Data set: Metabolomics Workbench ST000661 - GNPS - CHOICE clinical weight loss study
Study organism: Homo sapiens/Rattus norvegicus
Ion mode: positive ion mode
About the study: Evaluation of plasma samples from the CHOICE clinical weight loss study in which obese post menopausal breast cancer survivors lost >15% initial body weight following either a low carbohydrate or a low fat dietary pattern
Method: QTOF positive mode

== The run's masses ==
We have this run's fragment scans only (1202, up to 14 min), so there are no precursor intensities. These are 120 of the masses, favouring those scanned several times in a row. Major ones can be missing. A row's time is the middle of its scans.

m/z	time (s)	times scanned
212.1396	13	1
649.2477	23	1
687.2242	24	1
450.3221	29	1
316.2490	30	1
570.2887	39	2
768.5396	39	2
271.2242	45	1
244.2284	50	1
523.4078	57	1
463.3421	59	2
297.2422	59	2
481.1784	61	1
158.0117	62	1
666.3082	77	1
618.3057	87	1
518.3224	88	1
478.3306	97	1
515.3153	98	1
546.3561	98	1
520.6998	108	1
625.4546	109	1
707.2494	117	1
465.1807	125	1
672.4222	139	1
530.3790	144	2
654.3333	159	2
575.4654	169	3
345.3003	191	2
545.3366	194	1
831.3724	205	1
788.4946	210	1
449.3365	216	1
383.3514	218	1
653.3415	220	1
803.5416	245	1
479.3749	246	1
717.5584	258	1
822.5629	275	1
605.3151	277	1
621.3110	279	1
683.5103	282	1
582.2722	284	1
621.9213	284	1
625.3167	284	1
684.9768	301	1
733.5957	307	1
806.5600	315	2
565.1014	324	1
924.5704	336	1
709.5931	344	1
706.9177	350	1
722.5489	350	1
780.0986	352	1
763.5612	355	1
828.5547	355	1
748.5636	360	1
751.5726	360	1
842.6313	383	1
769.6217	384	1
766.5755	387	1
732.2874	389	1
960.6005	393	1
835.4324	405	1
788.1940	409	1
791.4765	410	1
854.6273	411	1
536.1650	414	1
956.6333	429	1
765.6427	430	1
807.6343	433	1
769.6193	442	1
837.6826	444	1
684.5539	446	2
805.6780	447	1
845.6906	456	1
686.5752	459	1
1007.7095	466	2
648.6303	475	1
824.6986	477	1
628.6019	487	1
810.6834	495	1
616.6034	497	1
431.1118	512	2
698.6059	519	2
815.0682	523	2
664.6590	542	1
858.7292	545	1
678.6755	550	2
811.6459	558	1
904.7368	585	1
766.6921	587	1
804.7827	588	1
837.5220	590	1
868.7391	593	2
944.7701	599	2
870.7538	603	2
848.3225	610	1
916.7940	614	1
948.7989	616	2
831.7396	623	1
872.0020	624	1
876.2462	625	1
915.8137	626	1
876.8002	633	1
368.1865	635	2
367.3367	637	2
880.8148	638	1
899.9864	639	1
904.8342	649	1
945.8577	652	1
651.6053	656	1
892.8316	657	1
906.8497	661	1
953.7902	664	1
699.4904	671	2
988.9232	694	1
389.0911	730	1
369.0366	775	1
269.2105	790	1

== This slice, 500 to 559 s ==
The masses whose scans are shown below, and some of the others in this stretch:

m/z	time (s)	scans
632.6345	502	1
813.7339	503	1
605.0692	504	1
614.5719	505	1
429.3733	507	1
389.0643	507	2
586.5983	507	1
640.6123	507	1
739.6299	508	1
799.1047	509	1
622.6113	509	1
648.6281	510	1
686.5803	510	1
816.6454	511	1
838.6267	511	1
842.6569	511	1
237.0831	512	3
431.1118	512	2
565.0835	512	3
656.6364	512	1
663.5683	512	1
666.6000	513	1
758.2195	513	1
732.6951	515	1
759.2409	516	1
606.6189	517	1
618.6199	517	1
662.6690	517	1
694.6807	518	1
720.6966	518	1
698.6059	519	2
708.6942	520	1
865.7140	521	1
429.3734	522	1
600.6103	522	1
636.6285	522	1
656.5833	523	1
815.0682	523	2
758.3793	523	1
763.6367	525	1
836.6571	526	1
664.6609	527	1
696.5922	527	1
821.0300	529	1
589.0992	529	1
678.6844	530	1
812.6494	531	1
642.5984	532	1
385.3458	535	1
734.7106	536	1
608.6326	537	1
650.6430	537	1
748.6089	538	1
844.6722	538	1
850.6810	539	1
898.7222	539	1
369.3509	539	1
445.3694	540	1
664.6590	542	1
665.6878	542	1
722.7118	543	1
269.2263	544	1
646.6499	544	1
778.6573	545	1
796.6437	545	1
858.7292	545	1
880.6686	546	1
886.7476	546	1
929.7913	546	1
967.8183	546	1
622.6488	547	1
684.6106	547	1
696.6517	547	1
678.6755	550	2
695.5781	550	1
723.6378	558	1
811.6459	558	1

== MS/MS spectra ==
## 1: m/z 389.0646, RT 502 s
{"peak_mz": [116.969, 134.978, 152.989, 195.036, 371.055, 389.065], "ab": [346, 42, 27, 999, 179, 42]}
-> The ion at 195.036 would be the monomer if this is a proton-bound dimer. Precursor loses H2O to 371.055. No formula scored well. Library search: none.

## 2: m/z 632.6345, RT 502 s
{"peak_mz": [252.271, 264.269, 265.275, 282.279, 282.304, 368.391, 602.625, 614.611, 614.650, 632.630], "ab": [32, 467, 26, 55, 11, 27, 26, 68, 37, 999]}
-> ceramide; Cer 18:1;O2/24:0; C42H83NO3; [M+H-H2O]+.
Assigned peaks: 632.630 = C42H82NO2+ (precursor); 602.625 = C41H80NO+; 368.391 = C24H50NO+; 282.279 = C18H36NO+; 264.269 = C18H34N+; 252.271 = C17H34N+

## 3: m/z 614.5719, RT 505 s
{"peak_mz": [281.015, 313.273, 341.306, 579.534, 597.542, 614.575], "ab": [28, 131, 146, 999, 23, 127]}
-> Tentative composition C37H76NO5+.
Assigned peaks: 614.575 = C37H76NO5+ (precursor); 579.534 = C37H71O4+; 341.306 = C21H41O3+; 313.273 = C19H37O3+

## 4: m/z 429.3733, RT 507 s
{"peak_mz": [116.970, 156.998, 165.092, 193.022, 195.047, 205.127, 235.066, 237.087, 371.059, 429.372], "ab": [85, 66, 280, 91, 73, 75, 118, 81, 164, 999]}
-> Ion formula C29H49O2+; adduct and structure open. A better scan would help confirm this.

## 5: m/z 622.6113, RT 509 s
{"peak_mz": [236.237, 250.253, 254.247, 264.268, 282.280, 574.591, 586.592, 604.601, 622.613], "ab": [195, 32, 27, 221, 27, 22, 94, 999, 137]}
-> Likely formula C40H79NO3 ([M+H]+, ion C40H80NO3+). Estimated probability 0.98. Likely class: Sphingolipids.
Assigned peaks: 622.613 = C40H80NO3+ (precursor); 604.601 = C40H78NO2+; 586.592 = C40H76NO+; 264.268 = C18H34N+; 236.237 = C16H30N+

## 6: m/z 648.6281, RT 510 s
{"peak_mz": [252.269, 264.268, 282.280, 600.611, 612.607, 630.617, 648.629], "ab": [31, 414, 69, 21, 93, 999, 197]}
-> Cer 18:1;O2/24:1, C42H81NO3, [M+H]+; ceramide by its class-specific fragments.
Assigned peaks: 648.629 = C42H82NO3+ (precursor); 630.617 = C42H80NO2+; 612.607 = C42H78NO+; 282.280 = C18H36NO+; 264.268 = C18H34N+

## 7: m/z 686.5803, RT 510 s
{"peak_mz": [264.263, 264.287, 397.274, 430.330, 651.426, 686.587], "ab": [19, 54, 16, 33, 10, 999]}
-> Elutes with scan 6, and the two masses fit one molecule, C42H81NO3, as [M+H]+ there and [M+K]+ here. That would make the ion C42H81KNO3+.

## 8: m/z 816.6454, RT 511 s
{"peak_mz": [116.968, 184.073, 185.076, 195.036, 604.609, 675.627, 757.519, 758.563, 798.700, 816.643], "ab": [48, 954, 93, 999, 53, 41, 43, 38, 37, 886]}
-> Lipid: PC 38:1 (C46H90NO8P, [M+H]+).
Assigned peaks: 816.643 = C46H91NO8P+ (precursor); 675.627 = C44H83O4+; 184.073 = C5H15NO4P+

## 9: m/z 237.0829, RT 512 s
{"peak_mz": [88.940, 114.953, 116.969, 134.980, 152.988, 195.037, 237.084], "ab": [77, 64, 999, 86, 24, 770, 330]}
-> Likely inorganic or metal-containing ion. Estimated probability 0.93.

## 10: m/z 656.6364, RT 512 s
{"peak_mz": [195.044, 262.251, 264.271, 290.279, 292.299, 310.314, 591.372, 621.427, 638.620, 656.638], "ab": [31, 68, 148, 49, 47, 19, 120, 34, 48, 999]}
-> Lipid: Cer 44:3;O2 (C44H83NO3, [M+H-H2O]+).
Assigned peaks: 656.638 = C44H82NO2+ (precursor); 292.299 = C20H38N+; 264.271 = C18H34N+

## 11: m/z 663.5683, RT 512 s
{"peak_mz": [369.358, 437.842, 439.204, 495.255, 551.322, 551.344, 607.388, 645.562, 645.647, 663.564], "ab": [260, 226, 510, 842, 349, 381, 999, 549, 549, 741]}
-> Tentative composition C45H75O3+. A better scan would help confirm this.

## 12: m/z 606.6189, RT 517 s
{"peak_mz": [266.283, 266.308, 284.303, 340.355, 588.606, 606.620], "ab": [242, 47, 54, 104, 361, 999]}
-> Ion formula C40H80NO2+; adduct and structure open. Estimated probability 1.00. Likely class: Sphingolipids.
Ranked candidates for C40H79NO2 [M+H]+: N-[(E,2S,3R)-3-hydroxyoctadec-4-en-2-yl]docosanamide, CCCCCCCCCCCCCC=CC(O)C(C)NC(=O)CCCCCCCCCCCCCCCCCCCCC 0.43; CCCCCCCCCCCCCC=CC(O)CCNC(=O)CCCCCCCCCCCCCCCCCCCCC (in silico) 0.03; CCCCCCCCCCCCCC=CCC(CO)NC(=O)CCCCCCCCCCCCCCCCCCCCC (in silico) 0.03; not listed 0.51
Assigned peaks: 606.620 = C40H80NO2+ (precursor); 588.606 = C40H78NO+; 266.283 = C18H36N+

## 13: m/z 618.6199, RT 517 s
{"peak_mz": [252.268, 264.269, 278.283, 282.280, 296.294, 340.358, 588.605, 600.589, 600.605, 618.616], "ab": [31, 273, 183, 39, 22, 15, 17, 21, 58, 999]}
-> Fragments are those of a ceramide. Mass fits Cer 41:1;O2, C41H81NO3, as [M+H-H2O]+. Only the total of carbons and double bonds is known.
Assigned peaks: 618.616 = C41H80NO2+ (precursor); 600.605 = C41H78NO+; 588.605 = C40H78NO+; 340.358 = C22H46NO+; 296.294 = C19H38NO+; 282.280 = C18H36NO+; 278.283 = C19H36N+; 264.269 = C18H34N+; 252.268 = C17H34N+

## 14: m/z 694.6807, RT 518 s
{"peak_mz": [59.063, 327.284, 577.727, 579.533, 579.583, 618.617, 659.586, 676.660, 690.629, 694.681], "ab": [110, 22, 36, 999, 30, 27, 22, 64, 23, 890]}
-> Likely inorganic or metal-containing ion. Estimated probability 0.80.

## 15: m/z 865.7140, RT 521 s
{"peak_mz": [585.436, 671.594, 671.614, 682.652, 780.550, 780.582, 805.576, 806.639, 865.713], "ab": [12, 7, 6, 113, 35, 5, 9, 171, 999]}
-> [M+Na]+ of SM 44:1;O2, C49H99N2O6P. Estimated probability 0.90.
Assigned peaks: 865.713 = C49H99N2NaO6P+ (precursor); 806.639 = C46H90NNaO6P+; 585.436 = C30H63N2NaO5P+

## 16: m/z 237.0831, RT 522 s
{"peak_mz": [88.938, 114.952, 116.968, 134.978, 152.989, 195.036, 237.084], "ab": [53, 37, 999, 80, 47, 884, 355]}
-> Likely inorganic or metal-containing ion. Estimated probability 0.93.

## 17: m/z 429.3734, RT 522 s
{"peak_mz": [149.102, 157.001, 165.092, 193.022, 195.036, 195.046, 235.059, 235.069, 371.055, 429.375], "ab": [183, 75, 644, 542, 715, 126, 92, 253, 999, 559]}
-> Ion formula C29H49O2+; adduct and structure open. A better scan would help confirm this. Much of the strong signal is not assigned to this ion.

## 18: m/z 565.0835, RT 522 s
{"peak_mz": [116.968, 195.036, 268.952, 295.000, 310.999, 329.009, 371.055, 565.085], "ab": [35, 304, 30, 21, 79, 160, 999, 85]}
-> Ranked ion formulas (unconfirmed): C16H27N2O16P2+ 0.14. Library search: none.

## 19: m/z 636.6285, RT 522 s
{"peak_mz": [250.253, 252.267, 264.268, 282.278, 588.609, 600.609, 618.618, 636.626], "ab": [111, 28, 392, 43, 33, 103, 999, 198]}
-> Cer 18:1;O2/23:0, C41H81NO3, [M+H]+; ceramide by its class-specific fragments.
Assigned peaks: 636.626 = C41H82NO3+ (precursor); 618.618 = C41H80NO2+; 600.609 = C41H78NO+; 282.278 = C18H36NO+; 264.268 = C18H34N+; 250.253 = C17H32N+

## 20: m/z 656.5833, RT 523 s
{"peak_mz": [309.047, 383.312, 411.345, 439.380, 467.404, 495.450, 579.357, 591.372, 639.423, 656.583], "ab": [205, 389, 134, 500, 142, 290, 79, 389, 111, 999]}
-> triacylglycerol; TG 36:0; C39H74O6; [M+NH4]+.
Assigned peaks: 656.583 = C39H78NO6+ (precursor); 439.380 = C27H51O4+

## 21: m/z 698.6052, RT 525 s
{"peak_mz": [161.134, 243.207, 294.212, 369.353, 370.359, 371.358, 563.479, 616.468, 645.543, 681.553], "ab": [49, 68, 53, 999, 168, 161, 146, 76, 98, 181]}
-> Likely formula C45H76O4 ([M+NH4]+, ion C45H80NO4+). Estimated probability 0.86. Likely class: Steroids and steroid derivatives. A better scan would help confirm this.
Assigned peaks: 369.353 = C27H45+; 161.134 = C12H17+

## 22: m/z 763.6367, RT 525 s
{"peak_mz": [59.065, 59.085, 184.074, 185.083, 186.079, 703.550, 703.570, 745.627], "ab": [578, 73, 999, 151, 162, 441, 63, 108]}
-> Tentatively the lipid PC O-34:1 (C42H84NO7P, [M+NH4]+). A better scan would help confirm this. Estimated probability 0.61.
Assigned peaks: 745.627 = C42H86N2O6P+; 184.074 = C5H15NO4P+; 59.085 = C4H11+

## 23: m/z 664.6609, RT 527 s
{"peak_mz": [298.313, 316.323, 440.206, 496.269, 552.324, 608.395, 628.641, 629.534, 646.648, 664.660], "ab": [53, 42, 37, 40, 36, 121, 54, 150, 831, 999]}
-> Tentatively the lipid Cer 43:1;O2 (C43H85NO3, [M+H]+). Estimated probability 0.57.
Assigned peaks: 664.660 = C43H86NO3+ (precursor); 646.648 = C43H84NO2+; 628.641 = C43H82NO+; 316.323 = C19H42NO2+; 298.313 = C19H40NO+

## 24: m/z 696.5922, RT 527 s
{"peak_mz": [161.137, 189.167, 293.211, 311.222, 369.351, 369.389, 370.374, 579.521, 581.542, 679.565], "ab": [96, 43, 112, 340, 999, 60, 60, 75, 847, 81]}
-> Ion formula C45H78NO4+; adduct and structure open. Estimated probability 0.96. Likely class: Steroids and steroid derivatives.
Assigned peaks: 679.565 = C45H75O4+; 369.351 = C27H45+; 311.222 = C18H31O4+; 293.211 = C18H29O3+

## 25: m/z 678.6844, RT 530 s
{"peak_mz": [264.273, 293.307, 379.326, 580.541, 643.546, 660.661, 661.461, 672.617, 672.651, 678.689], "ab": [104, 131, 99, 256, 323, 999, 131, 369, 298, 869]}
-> Likely inorganic or metal-containing ion. Estimated probability 0.80.

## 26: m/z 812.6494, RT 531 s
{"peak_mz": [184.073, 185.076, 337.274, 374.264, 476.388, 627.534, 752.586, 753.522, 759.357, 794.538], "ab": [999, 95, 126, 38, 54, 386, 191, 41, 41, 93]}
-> The ion is best explained as C47H91NO7P+.
Assigned peaks: 476.388 = C26H55NO4P+; 337.274 = C21H37O3+; 184.073 = C5H15NO4P+

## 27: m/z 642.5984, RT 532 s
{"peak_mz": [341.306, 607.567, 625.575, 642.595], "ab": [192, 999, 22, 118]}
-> Tentative composition C39H80NO5+.
Assigned peaks: 607.567 = C39H75O4+; 341.306 = C21H41O3+

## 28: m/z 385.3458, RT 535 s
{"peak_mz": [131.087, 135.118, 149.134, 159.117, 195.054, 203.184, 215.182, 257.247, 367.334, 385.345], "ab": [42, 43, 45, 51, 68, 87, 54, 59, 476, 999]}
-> Likely formula C27H44O ([M+H]+, ion C27H45O+). Estimated probability 0.90. Likely class: Steroids and steroid derivatives.
Assigned peaks: 385.345 = C27H45O+ (precursor); 367.334 = C27H43+; 159.117 = C12H15+

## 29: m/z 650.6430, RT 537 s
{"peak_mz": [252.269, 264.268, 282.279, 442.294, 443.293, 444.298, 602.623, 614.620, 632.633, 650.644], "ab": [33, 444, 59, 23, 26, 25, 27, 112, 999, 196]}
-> Level 3: Cer 18:1;O2/24:0 | C42H83NO3 | [M+H]+. Double-bond positions are not determined.
Assigned peaks: 650.644 = C42H84NO3+ (precursor); 632.633 = C42H82NO2+; 282.279 = C18H36NO+; 264.268 = C18H34N+

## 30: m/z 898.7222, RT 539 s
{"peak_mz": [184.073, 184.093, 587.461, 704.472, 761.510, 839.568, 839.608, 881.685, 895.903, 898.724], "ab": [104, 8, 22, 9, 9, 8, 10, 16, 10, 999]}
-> phosphatidylcholine; PC 44:2; C52H100NO8P; [M+H]+.
Assigned peaks: 898.724 = C52H101NO8P+ (precursor); 184.073 = C5H15NO4P+

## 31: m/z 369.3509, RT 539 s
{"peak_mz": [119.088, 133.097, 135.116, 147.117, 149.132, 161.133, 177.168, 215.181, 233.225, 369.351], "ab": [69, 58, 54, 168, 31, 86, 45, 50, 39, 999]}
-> Ion formula C27H45+; adduct and structure open. Estimated probability 0.95. Likely class: Steroids and steroid derivatives.
Assigned peaks: 369.351 = C27H45+ (precursor); 215.181 = C16H23+; 161.133 = C12H17+; 149.132 = C11H17+; 147.117 = C11H15+; 135.116 = C10H15+

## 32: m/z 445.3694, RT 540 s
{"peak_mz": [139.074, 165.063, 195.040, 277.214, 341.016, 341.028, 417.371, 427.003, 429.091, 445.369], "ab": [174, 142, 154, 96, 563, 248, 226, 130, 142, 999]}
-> Tentative composition C29H49O3+. A better scan would help confirm this.

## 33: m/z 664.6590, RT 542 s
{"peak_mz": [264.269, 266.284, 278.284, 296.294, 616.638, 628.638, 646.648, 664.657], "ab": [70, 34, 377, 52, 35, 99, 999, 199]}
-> Likely formula C43H85NO3 ([M+H]+, ion C43H86NO3+). Estimated probability 0.99. Likely class: Sphingolipids.
Assigned peaks: 664.657 = C43H86NO3+ (precursor); 646.648 = C43H84NO2+; 628.638 = C43H82NO+; 296.294 = C19H38NO+; 278.284 = C19H36N+; 264.269 = C18H34N+

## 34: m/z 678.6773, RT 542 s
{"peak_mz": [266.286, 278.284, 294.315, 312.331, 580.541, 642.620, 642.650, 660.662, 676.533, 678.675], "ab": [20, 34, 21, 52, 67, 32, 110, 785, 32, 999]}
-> Tentative composition C44H88NO3+. A better scan would help confirm this.

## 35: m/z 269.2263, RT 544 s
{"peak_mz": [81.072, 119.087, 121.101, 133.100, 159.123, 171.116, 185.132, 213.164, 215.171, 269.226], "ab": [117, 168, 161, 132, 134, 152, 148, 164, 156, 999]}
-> Ion formula C20H29+; adduct and structure open.

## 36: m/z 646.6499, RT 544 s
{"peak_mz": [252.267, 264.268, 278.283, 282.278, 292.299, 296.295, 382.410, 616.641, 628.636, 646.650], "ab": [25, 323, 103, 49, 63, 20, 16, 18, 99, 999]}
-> Comes out with scan 33, and the two masses fit one molecule, C43H85NO3, as [M+H]+ there and [M+H-H2O]+ here. The ion is then C43H84NO2+.
Assigned peaks: 646.650 = C43H84NO2+ (precursor); 616.641 = C42H82NO+; 296.295 = C19H38NO+; 292.299 = C20H38N+; 282.278 = C18H36NO+; 278.283 = C19H36N+; 264.268 = C18H34N+

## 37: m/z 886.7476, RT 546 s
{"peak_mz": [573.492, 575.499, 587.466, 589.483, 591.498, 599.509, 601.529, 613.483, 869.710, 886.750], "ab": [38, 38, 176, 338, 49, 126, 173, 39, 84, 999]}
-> Ion formula C55H100NO7+; adduct and structure open. Estimated probability 0.98. Likely class: Glycerolipids.
Assigned peaks: 886.750 = C55H100NO7+ (precursor); 613.483 = C39H65O5+; 591.498 = C37H67O5+; 589.483 = C37H65O5+; 587.466 = C37H63O5+; 573.492 = C37H65O4+

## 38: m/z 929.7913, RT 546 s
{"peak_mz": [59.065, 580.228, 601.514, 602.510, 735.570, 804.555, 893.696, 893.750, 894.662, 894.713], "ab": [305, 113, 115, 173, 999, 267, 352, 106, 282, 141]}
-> Tentative composition C57H105N2O7+. This ion alone may not settle the call.

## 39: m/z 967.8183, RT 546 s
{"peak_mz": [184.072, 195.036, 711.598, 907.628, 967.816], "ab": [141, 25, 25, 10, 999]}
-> Tentative composition C57H112N2O7P+.
Assigned peaks: 967.816 = C57H112N2O7P+ (precursor); 711.598 = C38H84N2O7P+

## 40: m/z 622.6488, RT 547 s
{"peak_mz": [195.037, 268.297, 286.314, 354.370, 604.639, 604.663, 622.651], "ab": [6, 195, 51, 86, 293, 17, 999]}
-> Ion formula C41H84NO2+; adduct and structure open. A better scan would help confirm this.

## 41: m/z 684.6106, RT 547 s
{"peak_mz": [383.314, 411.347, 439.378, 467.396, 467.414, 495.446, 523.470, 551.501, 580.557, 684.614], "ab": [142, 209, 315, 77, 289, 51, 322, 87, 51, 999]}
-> Ion formula C41H82NO6+; adduct and structure open. Estimated probability 1.00. Likely class: Glycerolipids.
Assigned peaks: 684.614 = C41H82NO6+ (precursor); 523.470 = C33H63O4+; 439.378 = C27H51O4+; 411.347 = C25H47O4+; 383.314 = C23H43O4+

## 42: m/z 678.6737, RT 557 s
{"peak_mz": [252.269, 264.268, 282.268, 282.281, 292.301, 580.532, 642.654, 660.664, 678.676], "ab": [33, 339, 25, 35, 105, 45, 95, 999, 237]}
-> Cer 44:1;O2, C44H87NO3, [M+H]+; ceramide by its class-specific fragments. Only the total of carbons and double bonds is known.
Assigned peaks: 678.676 = C44H88NO3+ (precursor); 660.664 = C44H86NO2+; 642.654 = C44H84NO+; 292.301 = C20H38N+; 264.268 = C18H34N+

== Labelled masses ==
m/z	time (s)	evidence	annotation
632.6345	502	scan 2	Cer 18:1;O2/24:0, C42H83NO3 [M+H-H2O]+
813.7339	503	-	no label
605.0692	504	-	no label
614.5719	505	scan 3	tentatively C37H76NO5+
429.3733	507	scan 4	probably C29H49O2+
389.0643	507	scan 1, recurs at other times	no label (perhaps background, or a peak's tail)
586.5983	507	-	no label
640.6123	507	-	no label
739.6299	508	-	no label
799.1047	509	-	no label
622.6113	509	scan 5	probably C40H79NO3 [M+H]+
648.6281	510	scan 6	Cer 18:1;O2/24:1, C42H81NO3 [M+H]+
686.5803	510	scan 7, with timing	probably [M+K]+ of the molecule that gives 648.6281 (Cer 18:1;O2/24:1)
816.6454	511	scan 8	PC 38:1, C46H90NO8P [M+H]+
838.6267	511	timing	probably [M+Na]+ of the molecule that gives 816.6454 (PC 38:1)
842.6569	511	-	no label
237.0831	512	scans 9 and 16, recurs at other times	probably an inorganic or metal-containing ion (perhaps background, or a peak's tail)
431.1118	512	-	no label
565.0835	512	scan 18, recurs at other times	no label (perhaps background, or a peak's tail)
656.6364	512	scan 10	Cer 44:3;O2, C44H83NO3 [M+H-H2O]+
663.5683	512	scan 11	tentatively C45H75O3+
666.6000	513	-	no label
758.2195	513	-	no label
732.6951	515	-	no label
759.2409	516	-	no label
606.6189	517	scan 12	C40H80NO2+
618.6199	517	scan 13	Cer 41:1;O2, C41H81NO3 [M+H-H2O]+
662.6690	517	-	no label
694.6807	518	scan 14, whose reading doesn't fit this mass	no label
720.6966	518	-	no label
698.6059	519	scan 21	probably C45H76O4 [M+NH4]+
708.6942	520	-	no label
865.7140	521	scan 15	SM 44:1;O2, C49H99N2O6P [M+Na]+
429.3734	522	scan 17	probably C29H49O2+ (the spectrum may be mixed)
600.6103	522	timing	probably [M+H-2H2O]+ of the molecule that gives 636.6285 (Cer 18:1;O2/23:0)
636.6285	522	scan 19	Cer 18:1;O2/23:0, C41H81NO3 [M+H]+
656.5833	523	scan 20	TG 36:0, C39H74O6 [M+NH4]+
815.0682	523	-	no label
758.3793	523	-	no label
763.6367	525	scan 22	tentatively PC O-34:1, C42H84NO7P [M+NH4]+
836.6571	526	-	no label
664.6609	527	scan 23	tentatively Cer 43:1;O2, C43H85NO3 [M+H]+
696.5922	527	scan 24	C45H78NO4+
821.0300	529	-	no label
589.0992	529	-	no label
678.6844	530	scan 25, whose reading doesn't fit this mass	no label
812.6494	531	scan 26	C47H91NO7P+
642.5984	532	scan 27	tentatively C39H80NO5+
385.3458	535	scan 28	probably C27H44O [M+H]+
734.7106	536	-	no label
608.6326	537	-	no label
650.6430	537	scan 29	Cer 18:1;O2/24:0, C42H83NO3 [M+H]+
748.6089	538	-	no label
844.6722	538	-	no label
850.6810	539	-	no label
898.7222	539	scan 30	PC 44:2, C52H100NO8P [M+H]+
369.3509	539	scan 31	C27H45+
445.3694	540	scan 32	tentatively C29H49O3+
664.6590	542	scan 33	probably C43H85NO3 [M+H]+
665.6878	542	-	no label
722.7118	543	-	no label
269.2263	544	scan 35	probably C20H29+
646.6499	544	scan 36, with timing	probably [M+H-H2O]+ of the molecule that gives 664.6590 (C43H85NO3)
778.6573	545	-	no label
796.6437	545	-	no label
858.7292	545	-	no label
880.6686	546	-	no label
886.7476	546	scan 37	C55H100NO7+
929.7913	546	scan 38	tentatively C57H105N2O7+
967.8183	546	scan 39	tentatively C57H112N2O7P+
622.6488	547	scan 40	probably C41H84NO2+
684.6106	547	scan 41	C41H82NO6+
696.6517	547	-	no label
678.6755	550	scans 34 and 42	Cer 44:1;O2, C44H87NO3 [M+H]+
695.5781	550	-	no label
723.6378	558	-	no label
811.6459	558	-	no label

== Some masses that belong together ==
- At 510 s, 2 masses probably come from one molecule, Cer 18:1;O2/24:1 (C42H81NO3): 648.6281 [M+H]+ and 686.5803 [M+K]+.
- At 511 s, 2 masses probably come from one molecule, PC 38:1 (C46H90NO8P): 816.6454 [M+H]+ and 838.6267 [M+Na]+.
- At 522 s, 2 masses probably come from one molecule, Cer 18:1;O2/23:0 (C41H81NO3): 636.6285 [M+H]+ and 600.6103 [M+H-2H2O]+.
- At 542 s, 2 masses probably come from one molecule, C43H85NO3: 664.6590 [M+H]+ and 646.6499 [M+H-H2O]+.